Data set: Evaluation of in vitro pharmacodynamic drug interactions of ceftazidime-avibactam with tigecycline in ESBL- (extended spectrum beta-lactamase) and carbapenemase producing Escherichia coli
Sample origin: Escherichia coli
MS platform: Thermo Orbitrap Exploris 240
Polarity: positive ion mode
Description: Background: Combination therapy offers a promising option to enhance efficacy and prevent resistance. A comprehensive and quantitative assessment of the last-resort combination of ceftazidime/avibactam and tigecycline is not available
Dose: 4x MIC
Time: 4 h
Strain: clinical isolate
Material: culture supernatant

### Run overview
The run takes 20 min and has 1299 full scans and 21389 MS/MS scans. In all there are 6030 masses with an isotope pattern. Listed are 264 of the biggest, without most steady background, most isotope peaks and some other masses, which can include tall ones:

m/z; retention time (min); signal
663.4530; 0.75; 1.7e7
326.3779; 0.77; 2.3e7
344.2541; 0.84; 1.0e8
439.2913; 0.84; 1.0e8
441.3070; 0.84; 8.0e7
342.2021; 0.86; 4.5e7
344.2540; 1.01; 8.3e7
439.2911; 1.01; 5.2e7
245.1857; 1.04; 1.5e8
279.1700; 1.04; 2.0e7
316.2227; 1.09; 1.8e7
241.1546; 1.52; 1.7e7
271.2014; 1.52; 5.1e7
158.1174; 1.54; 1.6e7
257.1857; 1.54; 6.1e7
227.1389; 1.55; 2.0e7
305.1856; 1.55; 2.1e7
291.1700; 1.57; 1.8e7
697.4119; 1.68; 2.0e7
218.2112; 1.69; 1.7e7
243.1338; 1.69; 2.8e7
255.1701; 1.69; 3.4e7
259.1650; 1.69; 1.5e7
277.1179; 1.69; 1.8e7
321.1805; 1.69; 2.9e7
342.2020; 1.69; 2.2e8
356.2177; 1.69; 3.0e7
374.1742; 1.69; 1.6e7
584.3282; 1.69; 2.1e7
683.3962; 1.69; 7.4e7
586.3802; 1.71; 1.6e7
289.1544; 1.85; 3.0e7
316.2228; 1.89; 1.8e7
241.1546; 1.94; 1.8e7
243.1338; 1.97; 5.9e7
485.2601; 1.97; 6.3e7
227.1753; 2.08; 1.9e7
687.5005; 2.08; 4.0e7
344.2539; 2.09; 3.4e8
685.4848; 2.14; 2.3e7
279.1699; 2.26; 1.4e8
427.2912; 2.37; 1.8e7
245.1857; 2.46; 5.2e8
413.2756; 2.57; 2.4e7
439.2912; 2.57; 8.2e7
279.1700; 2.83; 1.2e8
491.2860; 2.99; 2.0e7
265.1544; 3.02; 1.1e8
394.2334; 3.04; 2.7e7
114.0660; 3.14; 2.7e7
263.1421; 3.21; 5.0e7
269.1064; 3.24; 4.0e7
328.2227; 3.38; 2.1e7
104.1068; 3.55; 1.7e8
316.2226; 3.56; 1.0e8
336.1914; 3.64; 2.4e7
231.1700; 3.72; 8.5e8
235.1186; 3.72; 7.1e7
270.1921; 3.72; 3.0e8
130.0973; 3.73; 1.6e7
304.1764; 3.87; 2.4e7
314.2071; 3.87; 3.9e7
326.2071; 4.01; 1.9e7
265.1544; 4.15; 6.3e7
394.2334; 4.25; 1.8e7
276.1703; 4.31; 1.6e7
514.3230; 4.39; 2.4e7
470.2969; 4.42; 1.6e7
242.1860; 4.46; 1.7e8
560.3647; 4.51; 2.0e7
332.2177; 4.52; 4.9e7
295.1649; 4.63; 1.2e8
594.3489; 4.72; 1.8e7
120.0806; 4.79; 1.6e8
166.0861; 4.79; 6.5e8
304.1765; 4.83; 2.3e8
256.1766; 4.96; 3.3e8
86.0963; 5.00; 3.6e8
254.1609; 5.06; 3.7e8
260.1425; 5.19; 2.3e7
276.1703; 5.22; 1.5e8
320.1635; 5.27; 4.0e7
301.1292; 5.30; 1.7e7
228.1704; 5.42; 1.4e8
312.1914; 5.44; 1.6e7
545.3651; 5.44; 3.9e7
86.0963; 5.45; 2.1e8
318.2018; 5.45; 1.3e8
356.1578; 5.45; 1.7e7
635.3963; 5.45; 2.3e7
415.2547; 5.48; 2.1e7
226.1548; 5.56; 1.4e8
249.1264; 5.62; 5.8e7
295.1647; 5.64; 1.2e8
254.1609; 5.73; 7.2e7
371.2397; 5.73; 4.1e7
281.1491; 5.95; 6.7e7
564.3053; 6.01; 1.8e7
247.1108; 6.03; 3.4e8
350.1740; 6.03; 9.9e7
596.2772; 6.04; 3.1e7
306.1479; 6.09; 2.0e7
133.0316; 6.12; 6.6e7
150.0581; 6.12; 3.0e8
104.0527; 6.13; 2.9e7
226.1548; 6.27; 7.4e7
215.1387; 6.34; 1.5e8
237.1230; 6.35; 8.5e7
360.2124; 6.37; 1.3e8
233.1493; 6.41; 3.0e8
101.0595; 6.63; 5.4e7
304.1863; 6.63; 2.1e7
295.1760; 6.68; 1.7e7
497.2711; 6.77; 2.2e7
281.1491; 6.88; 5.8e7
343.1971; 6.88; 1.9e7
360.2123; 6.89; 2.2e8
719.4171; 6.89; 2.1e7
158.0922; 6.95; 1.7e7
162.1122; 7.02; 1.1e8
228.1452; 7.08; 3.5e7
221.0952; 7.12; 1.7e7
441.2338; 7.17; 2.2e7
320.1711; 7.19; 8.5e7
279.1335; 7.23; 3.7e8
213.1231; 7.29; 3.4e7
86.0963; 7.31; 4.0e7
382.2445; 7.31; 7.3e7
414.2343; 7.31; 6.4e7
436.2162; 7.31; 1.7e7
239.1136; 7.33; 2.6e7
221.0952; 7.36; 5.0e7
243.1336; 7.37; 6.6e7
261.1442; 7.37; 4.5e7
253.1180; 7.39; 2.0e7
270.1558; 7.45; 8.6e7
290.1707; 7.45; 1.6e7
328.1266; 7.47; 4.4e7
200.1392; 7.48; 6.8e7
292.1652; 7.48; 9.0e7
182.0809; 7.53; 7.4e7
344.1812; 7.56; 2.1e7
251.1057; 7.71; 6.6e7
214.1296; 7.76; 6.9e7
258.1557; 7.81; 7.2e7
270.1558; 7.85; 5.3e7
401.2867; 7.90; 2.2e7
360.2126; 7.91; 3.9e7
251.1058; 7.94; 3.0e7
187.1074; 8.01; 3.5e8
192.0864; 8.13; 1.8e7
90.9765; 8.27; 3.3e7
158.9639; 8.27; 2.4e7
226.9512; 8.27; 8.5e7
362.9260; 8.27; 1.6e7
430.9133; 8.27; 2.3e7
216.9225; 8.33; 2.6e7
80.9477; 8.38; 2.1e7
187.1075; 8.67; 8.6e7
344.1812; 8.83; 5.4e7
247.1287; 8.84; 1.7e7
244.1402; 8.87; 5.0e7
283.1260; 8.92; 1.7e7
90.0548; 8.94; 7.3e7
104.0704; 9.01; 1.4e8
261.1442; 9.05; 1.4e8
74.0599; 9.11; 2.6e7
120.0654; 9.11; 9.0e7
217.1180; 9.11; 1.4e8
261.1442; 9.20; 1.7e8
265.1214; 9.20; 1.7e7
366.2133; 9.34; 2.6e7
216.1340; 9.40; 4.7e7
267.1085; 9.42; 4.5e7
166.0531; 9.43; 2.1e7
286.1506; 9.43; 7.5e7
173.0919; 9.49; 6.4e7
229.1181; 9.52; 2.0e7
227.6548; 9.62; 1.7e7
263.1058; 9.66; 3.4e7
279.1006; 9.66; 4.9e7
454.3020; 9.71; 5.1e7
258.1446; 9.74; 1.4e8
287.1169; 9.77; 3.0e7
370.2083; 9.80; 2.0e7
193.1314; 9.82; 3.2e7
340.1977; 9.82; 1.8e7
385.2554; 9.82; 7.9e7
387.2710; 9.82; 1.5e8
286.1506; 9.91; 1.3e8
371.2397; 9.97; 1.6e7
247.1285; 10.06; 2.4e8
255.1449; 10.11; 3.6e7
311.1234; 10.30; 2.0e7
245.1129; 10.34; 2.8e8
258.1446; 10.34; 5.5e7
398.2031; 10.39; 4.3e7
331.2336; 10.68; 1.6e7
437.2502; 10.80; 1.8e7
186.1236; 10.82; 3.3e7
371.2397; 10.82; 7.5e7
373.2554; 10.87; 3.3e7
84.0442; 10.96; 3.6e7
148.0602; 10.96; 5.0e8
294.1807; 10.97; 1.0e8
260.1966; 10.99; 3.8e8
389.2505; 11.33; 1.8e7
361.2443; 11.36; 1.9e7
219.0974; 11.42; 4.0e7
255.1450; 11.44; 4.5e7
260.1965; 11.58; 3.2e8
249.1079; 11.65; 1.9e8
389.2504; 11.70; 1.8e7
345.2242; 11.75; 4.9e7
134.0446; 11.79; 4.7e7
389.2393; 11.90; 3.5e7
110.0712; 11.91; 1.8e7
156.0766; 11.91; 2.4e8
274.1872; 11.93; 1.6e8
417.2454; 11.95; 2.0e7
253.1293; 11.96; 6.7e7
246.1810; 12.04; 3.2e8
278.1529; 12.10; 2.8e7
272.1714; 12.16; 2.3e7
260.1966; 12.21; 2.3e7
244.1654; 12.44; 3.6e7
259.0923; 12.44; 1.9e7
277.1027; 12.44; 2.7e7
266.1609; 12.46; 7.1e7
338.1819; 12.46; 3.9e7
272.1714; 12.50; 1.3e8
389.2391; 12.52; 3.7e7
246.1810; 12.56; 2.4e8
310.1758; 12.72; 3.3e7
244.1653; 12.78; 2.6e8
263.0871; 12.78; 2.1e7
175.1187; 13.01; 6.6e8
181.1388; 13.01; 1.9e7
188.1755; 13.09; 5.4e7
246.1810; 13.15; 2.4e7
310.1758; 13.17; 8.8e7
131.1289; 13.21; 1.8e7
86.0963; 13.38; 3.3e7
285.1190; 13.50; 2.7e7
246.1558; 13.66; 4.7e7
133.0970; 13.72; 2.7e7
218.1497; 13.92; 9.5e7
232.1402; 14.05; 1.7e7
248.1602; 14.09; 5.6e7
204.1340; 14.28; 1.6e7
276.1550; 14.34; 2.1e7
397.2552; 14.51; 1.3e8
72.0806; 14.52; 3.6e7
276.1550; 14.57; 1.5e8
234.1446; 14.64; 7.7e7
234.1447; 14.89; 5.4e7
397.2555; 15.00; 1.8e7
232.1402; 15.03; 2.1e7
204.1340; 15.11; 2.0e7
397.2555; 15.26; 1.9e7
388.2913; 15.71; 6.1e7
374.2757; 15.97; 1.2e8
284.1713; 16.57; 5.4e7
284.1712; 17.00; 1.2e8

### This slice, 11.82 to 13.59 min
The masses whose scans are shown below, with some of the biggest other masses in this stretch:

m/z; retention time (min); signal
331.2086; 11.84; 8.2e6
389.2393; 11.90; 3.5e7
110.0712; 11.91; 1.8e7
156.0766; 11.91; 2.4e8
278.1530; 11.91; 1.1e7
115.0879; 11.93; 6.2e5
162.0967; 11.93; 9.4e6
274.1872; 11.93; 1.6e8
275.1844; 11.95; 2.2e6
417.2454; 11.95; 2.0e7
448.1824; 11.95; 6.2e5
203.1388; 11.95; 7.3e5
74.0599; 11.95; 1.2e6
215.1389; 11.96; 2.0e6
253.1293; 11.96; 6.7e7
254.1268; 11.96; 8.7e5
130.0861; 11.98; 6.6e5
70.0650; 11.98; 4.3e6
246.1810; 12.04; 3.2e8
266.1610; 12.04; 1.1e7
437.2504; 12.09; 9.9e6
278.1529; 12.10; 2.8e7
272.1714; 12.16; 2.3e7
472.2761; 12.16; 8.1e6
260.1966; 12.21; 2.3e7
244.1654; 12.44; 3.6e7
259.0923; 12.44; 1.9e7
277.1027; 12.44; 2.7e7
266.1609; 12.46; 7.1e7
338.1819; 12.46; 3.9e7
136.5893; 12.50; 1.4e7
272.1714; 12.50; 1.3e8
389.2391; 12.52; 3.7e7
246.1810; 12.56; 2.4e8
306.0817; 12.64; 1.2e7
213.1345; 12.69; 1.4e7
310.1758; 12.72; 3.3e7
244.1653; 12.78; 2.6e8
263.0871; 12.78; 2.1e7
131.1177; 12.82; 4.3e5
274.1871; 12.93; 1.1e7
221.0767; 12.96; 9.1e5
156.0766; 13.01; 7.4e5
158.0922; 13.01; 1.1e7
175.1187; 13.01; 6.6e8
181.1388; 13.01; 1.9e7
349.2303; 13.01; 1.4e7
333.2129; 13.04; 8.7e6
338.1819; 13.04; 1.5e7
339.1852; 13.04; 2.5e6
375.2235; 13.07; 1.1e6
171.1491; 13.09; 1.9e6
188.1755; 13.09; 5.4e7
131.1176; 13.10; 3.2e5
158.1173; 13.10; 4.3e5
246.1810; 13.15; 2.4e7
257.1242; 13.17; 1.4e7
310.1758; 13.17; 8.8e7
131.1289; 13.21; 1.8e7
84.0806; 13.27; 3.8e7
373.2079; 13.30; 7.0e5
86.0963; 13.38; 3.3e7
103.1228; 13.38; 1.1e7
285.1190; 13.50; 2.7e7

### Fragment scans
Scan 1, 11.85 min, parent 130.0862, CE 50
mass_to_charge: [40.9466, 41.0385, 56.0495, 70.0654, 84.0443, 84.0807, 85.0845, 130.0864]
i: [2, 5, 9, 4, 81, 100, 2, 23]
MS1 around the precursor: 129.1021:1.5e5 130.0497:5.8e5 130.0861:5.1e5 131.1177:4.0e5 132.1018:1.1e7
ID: Ion formula C6H12NO2+; adduct and structure open. Confidence 1.00. Class: Carboxylic acids and derivatives. May be an in-source fragment.
Assigned peaks: 41.0385 C3H5+ (C3H7NO2 lost) | 56.0495 C3H6N+ (C3H6O2 lost) | 84.0443 C4H6NO+ (C2H6O lost) | 84.0807 C5H10N+ (CH2O2 lost) | 130.0864 C6H12NO2+ (precursor)

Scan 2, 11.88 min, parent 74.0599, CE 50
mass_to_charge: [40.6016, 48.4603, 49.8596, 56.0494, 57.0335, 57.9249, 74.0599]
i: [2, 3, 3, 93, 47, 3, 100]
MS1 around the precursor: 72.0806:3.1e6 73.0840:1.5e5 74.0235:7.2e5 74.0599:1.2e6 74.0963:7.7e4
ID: Ion C3H8NO+, likely [M+H]+ of C3H7NO; structure open. Confidence 0.72.
Assigned peaks: 56.0494 C3H6N+ (H2O lost) | 57.0335 C3H5O+ (NH3 lost) | 74.0599 C3H8NO+ (precursor)
Ranked candidates for C3H7NO [M+H]+: 0.28 2-aminoprop-2-en-1-ol, C=C(N)CO | 0.14 Propanamide, CCC(N)=O | 0.09 Aminoacetone, CC(=O)CN | 0.09 N-Methylacetamide, CNC(C)=O | 0.03 1-(methylideneamino)ethanol, C=NC(C)O | 0.37 not listed

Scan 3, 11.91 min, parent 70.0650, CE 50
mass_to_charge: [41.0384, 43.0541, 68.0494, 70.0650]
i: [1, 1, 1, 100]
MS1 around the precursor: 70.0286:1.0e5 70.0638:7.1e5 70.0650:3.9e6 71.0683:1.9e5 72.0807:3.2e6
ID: Ion formula C4H8N+; adduct and structure open. Confidence 0.99.
Assigned peaks: 41.0384 C3H5+ (CH3N lost) | 43.0541 C3H7+ (HCN lost) | 70.0650 C4H8N+ (precursor)

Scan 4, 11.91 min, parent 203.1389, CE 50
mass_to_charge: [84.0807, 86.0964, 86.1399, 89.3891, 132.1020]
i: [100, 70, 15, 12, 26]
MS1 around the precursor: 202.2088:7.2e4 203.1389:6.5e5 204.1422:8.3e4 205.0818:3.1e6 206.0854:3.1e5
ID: Ion C9H19N2O3+, likely [M+H]+ of C9H18N2O3; structure open. Confidence 0.70.
Assigned peaks: 84.0807 C5H10N+ (C4H9NO3 lost) | 86.0964 C5H12N+ (C4H7NO3 lost) | 132.1020 C6H14NO2+ (C3H5NO lost)
Ranked candidates for C9H18N2O3 [M+H]+: 0.29 Ala-Ile, CCC(C)C(NC(=O)C(C)N)C(=O)O | 0.11 Ala-Leu, CC(C)CC(NC(=O)C(C)N)C(=O)O | 0.09 H-Beta-Ala-Leu-OH, CC(C)CC(NC(=O)CCN)C(=O)O | 0.51 not listed

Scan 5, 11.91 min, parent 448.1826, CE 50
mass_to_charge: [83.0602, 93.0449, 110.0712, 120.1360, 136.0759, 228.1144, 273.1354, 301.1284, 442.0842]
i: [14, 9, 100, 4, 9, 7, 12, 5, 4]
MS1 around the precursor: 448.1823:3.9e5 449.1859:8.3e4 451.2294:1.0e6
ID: [M+H]+ of C20H25N5O7; a weak lead is NC(Cc1cnc[nH]1)C(=O)NC(Cc1ccc(O)cc1)C(=O)NC(CCC(=O)O)C(=O)O or something close to it. Confidence 0.68. Class: Polypeptides.
Assigned peaks: 83.0602 C4H7N2+ | 93.0449 C5H5N2+ | 110.0712 C5H8N3+ | 136.0759 C8H10NO+ | 273.1354 C16H19NO3+•

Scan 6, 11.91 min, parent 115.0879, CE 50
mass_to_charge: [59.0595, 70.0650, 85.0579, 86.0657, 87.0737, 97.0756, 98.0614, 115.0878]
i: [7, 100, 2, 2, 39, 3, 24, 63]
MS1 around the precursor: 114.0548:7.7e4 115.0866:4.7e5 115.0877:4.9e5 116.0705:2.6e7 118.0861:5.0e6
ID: Neutral losses: NH3 to 98.0614. By mass alone: 70.0650 C4H8N+. Commonly read as 70.0650 (proline immonium), though other structures fit. No confident formula. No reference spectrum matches.

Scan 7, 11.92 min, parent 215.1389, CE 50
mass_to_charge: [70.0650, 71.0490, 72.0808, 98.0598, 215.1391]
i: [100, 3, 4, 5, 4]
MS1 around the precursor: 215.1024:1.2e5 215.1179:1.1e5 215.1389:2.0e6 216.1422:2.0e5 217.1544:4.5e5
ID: Likely H-Pro-Val-OH, CC(C)C(NC(=O)C1CCCN1)C(=O)O or a close isomer (C10H18N2O3, [M+H]+). Confidence 0.77. Class: Carboxylic acids and derivatives.
Assigned peaks: 70.0650 C4H8N+ (C6H11NO3 lost) | 98.0598 C5H8NO+ (C5H11NO2 lost) | 215.1391 C10H19N2O3+ (precursor)

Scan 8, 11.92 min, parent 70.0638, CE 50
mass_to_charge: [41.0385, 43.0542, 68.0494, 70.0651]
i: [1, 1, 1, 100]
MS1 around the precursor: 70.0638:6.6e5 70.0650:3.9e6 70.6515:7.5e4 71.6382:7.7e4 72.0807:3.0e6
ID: Ion formula probably C4H8N+. Confidence 0.88.
Assigned peaks: 41.0385 C3H5+ (CH3N lost) | 43.0542 C3H7+ (HCN lost) | 70.0651 C4H8N+ (precursor)

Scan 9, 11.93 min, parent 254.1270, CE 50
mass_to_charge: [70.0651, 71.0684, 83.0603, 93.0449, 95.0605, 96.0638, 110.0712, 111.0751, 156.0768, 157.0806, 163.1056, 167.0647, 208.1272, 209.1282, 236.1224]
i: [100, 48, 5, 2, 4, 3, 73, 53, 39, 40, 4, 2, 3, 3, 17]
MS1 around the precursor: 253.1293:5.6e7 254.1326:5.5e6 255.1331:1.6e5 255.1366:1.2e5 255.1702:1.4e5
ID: By mass alone: 110.0712 C5H8N3+, 70.0651 C4H8N+. Commonly read as 110.0712 (histidine immonium), 70.0651 (proline immonium), though other structures fit. No confident formula. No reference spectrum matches. The spectrum may be mixed.

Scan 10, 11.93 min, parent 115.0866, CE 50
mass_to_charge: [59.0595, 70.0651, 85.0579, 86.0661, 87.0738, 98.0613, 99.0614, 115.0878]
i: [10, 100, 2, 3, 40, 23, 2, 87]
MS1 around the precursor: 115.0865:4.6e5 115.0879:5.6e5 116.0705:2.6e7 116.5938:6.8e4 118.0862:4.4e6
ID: Ion formula C5H11N2O+; adduct and structure open. Confidence 0.98. Class: Carboxylic acids and derivatives. This scan alone may not settle the call.
Assigned peaks: 59.0595 C2H7N2+ (C3H4O lost) | 70.0651 C4H8N+ (CH3NO lost) | 115.0878 C5H11N2O+ (precursor)
Ranked candidates: 0.31 3-aminopiperidin-2-one, NC1CCCNC1=O as [M+H]+ | 0.25 Ornithine, NCCCC(N)C(=O)O as [M+H-H2O]+ | 0.06 prolinamide, NC(=O)C1CCCN1 as [M+H]+ | 0.38 not listed

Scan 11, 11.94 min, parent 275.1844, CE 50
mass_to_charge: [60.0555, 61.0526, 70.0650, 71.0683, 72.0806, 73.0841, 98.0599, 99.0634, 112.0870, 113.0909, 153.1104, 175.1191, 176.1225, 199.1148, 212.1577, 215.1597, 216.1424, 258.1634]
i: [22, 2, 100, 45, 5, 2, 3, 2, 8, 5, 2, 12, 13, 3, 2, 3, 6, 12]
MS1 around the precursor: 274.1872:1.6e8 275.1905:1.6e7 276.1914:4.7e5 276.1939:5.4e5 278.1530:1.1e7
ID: By mass alone: 112.0870 C5H10N3+, 72.0806 C4H10N+, 70.0650 C4H8N+. Commonly read as 70.0650 (proline immonium), though other structures fit. No confident formula. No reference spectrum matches. The spectrum may be mixed.

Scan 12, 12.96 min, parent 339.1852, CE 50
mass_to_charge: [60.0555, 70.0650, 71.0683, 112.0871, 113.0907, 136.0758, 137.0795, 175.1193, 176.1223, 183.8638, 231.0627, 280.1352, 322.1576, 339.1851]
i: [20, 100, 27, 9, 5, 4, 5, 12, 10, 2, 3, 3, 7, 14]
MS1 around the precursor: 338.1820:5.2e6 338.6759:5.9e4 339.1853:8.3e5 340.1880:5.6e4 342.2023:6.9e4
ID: [M+H]+ of C15H23N5O4; a weak lead is Arginyltyrosine, N=C(N)NCCCC(N)C(=O)NC(Cc1ccc(O)cc1)C(=O)O or something close to it. Confidence 0.50. Class: Carboxylic acids and derivatives. The selected precursor is its M+1 isotope peak.

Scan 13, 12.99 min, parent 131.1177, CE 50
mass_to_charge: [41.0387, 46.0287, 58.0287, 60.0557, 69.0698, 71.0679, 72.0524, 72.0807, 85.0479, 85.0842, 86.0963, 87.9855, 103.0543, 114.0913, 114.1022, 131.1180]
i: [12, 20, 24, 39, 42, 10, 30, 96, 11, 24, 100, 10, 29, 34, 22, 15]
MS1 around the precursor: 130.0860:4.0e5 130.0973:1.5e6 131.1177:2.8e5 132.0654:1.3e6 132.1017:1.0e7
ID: Ion C6H15N2O+, likely [M+H]+ of C6H14N2O; structure open. Confidence 0.94. Class: Carboxylic acids and derivatives.
Assigned peaks: 41.0387 C3H5+ (C3H10N2O lost) | 46.0287 CH4NO+ (C5H11N lost) | 58.0287 C2H4NO+ (C4H11N lost) | 69.0698 C5H9+ (CH6N2O lost) | 72.0807 C4H10N+ (C2H5NO lost) | 86.0963 C5H12N+ (CH3NO lost) | 114.0913 C6H12NO+ (NH3 lost) | 131.1180 C6H15N2O+ (precursor)
Ranked candidates for C6H14N2O [M+H]+: 0.12 N-acetylputrescine, CC(=O)NCCCCN | 0.04 N-(5-aminopentyl)formamide, NCCCCCNC=O | 0.84 not listed

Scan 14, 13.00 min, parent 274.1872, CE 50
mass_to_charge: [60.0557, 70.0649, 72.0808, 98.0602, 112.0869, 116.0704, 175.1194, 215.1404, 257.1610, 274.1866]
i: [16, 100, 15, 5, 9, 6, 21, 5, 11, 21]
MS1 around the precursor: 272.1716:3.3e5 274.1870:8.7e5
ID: Ion C11H24N5O3+, likely [M+H]+ of C11H23N5O3; structure open. Confidence 0.99. Class: Carboxylic acids and derivatives.
Assigned peaks: 70.0649 C4H8N+ | 72.0808 C4H10N+ | 98.0602 C5H8NO+ (C6H16N4O2 lost) | 112.0869 C5H10N3+ (C6H14N2O3 lost) | 116.0704 C5H10NO2+ (C6H14N4O lost) | 175.1194 C6H15N4O2+ (C5H9NO lost) | 257.1610 C11H21N4O3+ (NH3 lost) | 274.1866 C11H24N5O3+ (precursor)
Ranked candidates for C11H23N5O3 [M+H]+: 0.10 Arg-Val, CC(C)C(NC(=O)C(N)CCCNC(=N)N)C(=O)O | 0.90 not listed

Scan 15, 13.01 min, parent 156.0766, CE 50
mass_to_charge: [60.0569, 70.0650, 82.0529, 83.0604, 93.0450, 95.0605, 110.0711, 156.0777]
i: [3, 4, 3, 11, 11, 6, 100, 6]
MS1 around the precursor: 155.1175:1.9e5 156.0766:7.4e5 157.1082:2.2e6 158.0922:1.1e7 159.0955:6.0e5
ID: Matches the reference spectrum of histidine. Formula C6H9N3O2, ion [M+H]+, structure NC(Cc1cnc[nH]1)C(=O)O. Compound class: Carboxylic acids and derivatives.
Assigned peaks: 83.0604 C4H7N2+ (piece *Cc1cnc[nH]1) | 93.0450 C5H5N2+ (CH5NO2 lost) | 95.0605 C5H7N2+ (CH3NO2 lost) | 110.0711 C5H8N3+ histidine immonium | 156.0777 C6H10N3O2+ (precursor)

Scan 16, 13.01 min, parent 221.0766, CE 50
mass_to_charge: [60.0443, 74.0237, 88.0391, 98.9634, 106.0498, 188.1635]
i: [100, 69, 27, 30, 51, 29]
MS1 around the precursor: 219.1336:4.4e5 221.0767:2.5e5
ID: Ion C7H13N2O6+, likely [M+H]+ of C7H12N2O6; structure open. Confidence 0.95. Class: Carboxylic acids and derivatives.
Assigned peaks: 60.0443 C2H6NO+ (C5H7NO5 lost) | 74.0237 C2H4NO2+ (C5H9NO4 lost) | 88.0391 C3H6NO2+ (C4H7NO4 lost) | 106.0498 C3H8NO3+ (C4H5NO3 lost)
Ranked candidates for C7H12N2O6 [M+H]+: 0.07 beta-Aspartylserine, NC(CC(=O)NC(CO)C(=O)O)C(=O)O | 0.05 Asp-Ser, NC(CC(=O)O)C(=O)NC(CO)C(=O)O | 0.03 H-ser-asp-oh, NC(CO)C(=O)NC(CC(=O)O)C(=O)O | 0.85 not listed

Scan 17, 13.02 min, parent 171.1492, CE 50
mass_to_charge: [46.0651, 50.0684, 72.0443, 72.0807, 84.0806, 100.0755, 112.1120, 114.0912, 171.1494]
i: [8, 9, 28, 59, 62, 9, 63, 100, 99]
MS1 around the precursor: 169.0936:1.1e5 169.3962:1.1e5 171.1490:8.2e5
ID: Ion C9H19N2O+, likely [M+H]+ of C9H18N2O; structure open. Confidence 0.97.
Assigned peaks: 46.0651 C2H8N+ (C7H11NO lost) | 72.0443 C3H6NO+ (C6H13N lost) | 72.0807 C4H10N+ (C5H9NO lost) | 84.0806 C5H10N+ (C4H9NO lost) | 100.0755 C5H10NO+ (C4H9N lost) | 112.1120 C7H14N+ (C2H5NO lost) | 114.0912 C6H12NO+ (C3H7N lost) | 171.1494 C9H19N2O+ (precursor)

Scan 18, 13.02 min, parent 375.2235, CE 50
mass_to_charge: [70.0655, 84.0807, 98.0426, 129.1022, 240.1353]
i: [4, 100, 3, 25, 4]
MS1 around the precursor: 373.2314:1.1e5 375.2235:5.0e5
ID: Ion C16H31N4O6+, likely [M+H]+ of C16H30N4O6; structure open. Confidence 0.99.
Assigned peaks: 84.0807 C5H10N+ | 129.1022 C6H13N2O+
Ranked candidates for C16H30N4O6 [M+H]+: 0.49 Lys-Glu-Val, CC(C)C(NC(=O)C(CCC(=O)O)NC(=O)C(N)CCCCN)C(=O)O | 0.04 Glu-Lys-Val, CC(C)C(NC(=O)C(CCCCN)NC(=O)C(N)CCC(=O)O)C(=O)O | 0.47 not listed

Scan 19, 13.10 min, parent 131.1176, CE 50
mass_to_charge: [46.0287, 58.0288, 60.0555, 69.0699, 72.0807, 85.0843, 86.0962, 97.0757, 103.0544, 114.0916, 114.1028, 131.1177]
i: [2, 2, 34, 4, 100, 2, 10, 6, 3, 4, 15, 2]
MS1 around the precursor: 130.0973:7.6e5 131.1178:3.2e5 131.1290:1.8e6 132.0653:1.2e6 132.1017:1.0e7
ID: Ion C6H15N2O+, likely [M+H]+ of C6H14N2O; structure open. Confidence 0.98.
Assigned peaks: 69.0699 C5H9+ (CH6N2O lost) | 72.0807 C4H10N+ (C2H5NO lost) | 86.0962 C5H12N+ (CH3NO lost) | 97.0757 C5H9N2+ | 114.0916 C6H12NO+ (NH3 lost) | 131.1177 C6H15N2O+ (precursor)

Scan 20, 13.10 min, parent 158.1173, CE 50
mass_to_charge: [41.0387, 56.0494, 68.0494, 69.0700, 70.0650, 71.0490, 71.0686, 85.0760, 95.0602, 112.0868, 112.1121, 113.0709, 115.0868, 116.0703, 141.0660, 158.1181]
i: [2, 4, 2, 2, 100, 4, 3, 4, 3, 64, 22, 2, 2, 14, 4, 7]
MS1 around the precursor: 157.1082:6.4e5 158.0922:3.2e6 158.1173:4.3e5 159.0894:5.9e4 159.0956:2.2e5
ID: Ion C8H16NO2+, likely [M+H]+ of C8H15NO2; structure open. Confidence 0.96.
Assigned peaks: 56.0494 C3H6N+ (C5H10O2 lost) | 70.0650 C4H8N+ (C4H8O2 lost) | 71.0490 C4H7O+ (C4H9NO lost) | 112.1121 C7H14N+ (CH2O2 lost) | 116.0703 C5H10NO2+ (C3H6 lost) | 158.1181 C8H16NO2+ (precursor)

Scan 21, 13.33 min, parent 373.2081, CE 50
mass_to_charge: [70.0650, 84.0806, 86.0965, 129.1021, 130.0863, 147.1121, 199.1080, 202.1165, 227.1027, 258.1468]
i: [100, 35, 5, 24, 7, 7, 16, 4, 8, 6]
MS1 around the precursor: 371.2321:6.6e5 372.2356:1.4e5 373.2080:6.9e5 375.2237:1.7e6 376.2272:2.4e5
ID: Level 3: related to the [M+H]+ ion of PyroGlu-Pro-Lys, NCCCCC(NC(=O)C1CCCN1C(=O)C1CCC(=O)N1)C(=O)O, with +H2O (+18.0106 Da). That gives C16H29N4O6+. Most simply water added: a hydrated form, or a less dehydrated ion of the same compound, position undetermined. The formula is firmer than the structure.
Assigned peaks: 70.0650 C4H8N+ | 84.0806 C5H10N+ | 129.1021 C6H13N2O+ | 130.0863 C6H12NO2+ | 147.1121 C6H15N2O2+ | 199.1080 C9H15N2O3+ (C7H14N2O3 lost) | 227.1027 C10H15N2O4+ (C6H14N2O2 lost)

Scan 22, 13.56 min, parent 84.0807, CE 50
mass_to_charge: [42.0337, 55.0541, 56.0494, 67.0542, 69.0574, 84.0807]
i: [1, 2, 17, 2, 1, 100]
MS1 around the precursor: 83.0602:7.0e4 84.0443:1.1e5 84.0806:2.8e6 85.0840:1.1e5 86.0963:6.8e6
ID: Ion formula C5H10N+; adduct and structure open. Confidence 1.00.
Assigned peaks: 42.0337 C2H4N+ (C3H6 lost) | 55.0541 C4H7+ (CH3N lost) | 56.0494 C3H6N+ (C2H4 lost) | 67.0542 C5H7+ (NH3 lost) | 84.0807 C5H10N+ (precursor)

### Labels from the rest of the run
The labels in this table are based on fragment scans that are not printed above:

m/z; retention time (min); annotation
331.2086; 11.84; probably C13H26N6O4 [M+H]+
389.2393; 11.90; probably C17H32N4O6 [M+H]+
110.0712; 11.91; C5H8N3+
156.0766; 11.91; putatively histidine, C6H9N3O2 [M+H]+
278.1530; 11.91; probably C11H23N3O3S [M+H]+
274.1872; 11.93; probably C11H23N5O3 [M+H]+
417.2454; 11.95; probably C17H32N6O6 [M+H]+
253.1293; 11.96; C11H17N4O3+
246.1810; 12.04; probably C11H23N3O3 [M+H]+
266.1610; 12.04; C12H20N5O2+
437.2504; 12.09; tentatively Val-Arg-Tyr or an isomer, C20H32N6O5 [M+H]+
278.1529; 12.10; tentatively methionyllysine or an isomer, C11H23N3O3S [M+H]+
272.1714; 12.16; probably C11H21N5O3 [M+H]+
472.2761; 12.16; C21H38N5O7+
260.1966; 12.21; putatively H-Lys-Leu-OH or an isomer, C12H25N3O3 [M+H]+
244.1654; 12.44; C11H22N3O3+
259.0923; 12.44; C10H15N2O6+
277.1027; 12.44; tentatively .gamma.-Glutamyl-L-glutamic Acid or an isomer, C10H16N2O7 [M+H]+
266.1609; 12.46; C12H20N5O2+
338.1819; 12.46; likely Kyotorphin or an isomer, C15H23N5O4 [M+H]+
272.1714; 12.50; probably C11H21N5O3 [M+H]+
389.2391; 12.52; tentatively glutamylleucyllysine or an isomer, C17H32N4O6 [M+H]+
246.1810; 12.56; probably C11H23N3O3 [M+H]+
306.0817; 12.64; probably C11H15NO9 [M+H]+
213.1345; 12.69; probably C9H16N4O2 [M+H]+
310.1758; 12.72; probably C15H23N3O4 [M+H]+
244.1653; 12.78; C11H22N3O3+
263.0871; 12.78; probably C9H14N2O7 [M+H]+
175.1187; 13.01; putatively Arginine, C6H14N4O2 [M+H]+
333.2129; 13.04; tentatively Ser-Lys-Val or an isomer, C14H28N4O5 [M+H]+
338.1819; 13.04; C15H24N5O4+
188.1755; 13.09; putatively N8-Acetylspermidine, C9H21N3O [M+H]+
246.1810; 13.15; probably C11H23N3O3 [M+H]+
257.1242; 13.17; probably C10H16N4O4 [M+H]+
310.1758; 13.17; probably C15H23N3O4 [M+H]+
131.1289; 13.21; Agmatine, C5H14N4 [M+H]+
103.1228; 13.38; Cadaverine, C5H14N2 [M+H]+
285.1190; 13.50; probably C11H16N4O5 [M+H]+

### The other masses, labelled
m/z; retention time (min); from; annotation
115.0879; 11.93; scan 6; no label
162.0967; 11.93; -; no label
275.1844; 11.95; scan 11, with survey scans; probably an isotope peak of 274.1872
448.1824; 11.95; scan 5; tentatively NC(Cc1cnc[nH]1)C(=O)NC(Cc1ccc(O)cc1)C(=O)NC(CCC(=O)O)C(=O)O or an isomer, C20H25N5O7 [M+H]+
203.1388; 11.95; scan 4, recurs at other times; probably C9H18N2O3 [M+H]+ (perhaps background, or a peak's tail)
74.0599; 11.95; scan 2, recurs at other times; probably C3H7NO [M+H]+ (perhaps background, or a peak's tail)
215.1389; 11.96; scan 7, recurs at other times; likely H-Pro-Val-OH or an isomer, C10H18N2O3 [M+H]+ (perhaps background, or a peak's tail)
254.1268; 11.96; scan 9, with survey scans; probably an isotope peak of 253.1293
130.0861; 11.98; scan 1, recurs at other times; C6H12NO2+ (perhaps background, or a peak's tail)
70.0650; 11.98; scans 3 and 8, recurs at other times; C4H8N+ (perhaps background, or a peak's tail)
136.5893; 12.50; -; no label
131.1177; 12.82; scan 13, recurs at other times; probably C6H14N2O [M+H]+ (perhaps background, or a peak's tail)
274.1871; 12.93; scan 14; probably C11H23N5O3 [M+H]+
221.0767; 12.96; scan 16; probably C7H12N2O6 [M+H]+
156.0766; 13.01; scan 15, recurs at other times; putatively histidine, C6H9N3O2 [M+H]+ (perhaps background, or a peak's tail)
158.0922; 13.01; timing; probably [M+H-NH3]+ of the molecule that gives 175.1187 (putatively Arginine)
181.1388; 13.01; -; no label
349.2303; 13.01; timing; probably [2M+H]+ of the molecule that gives 175.1187 (putatively Arginine)
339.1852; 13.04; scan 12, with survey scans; probably an isotope peak of 338.1819
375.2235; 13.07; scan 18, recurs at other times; probably C16H30N4O6 [M+H]+ (perhaps background, or a peak's tail)
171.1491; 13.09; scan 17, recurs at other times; probably C9H18N2O [M+H]+ (perhaps background, or a peak's tail)
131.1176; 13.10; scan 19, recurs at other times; probably C6H14N2O [M+H]+ (perhaps background, or a peak's tail)
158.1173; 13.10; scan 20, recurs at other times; probably C8H15NO2 [M+H]+ (perhaps background, or a peak's tail)
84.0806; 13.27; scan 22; C5H10N+
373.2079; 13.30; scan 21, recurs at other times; C16H29N4O6+ (perhaps background, or a peak's tail)
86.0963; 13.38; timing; probably [M+H-NH3]+ of the molecule that gives 103.1228 (Cadaverine)

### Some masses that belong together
- At 13.01 min, 3 masses probably come from one molecule, putatively Arginine (C6H14N4O2): 175.1187 [M+H]+, 349.2303 [2M+H]+ and 158.0922 [M+H-NH3]+.
- At 13.38 min, 2 masses probably come from one molecule, Cadaverine (C5H14N2): 103.1228 [M+H]+ and 86.0963 [M+H-NH3]+.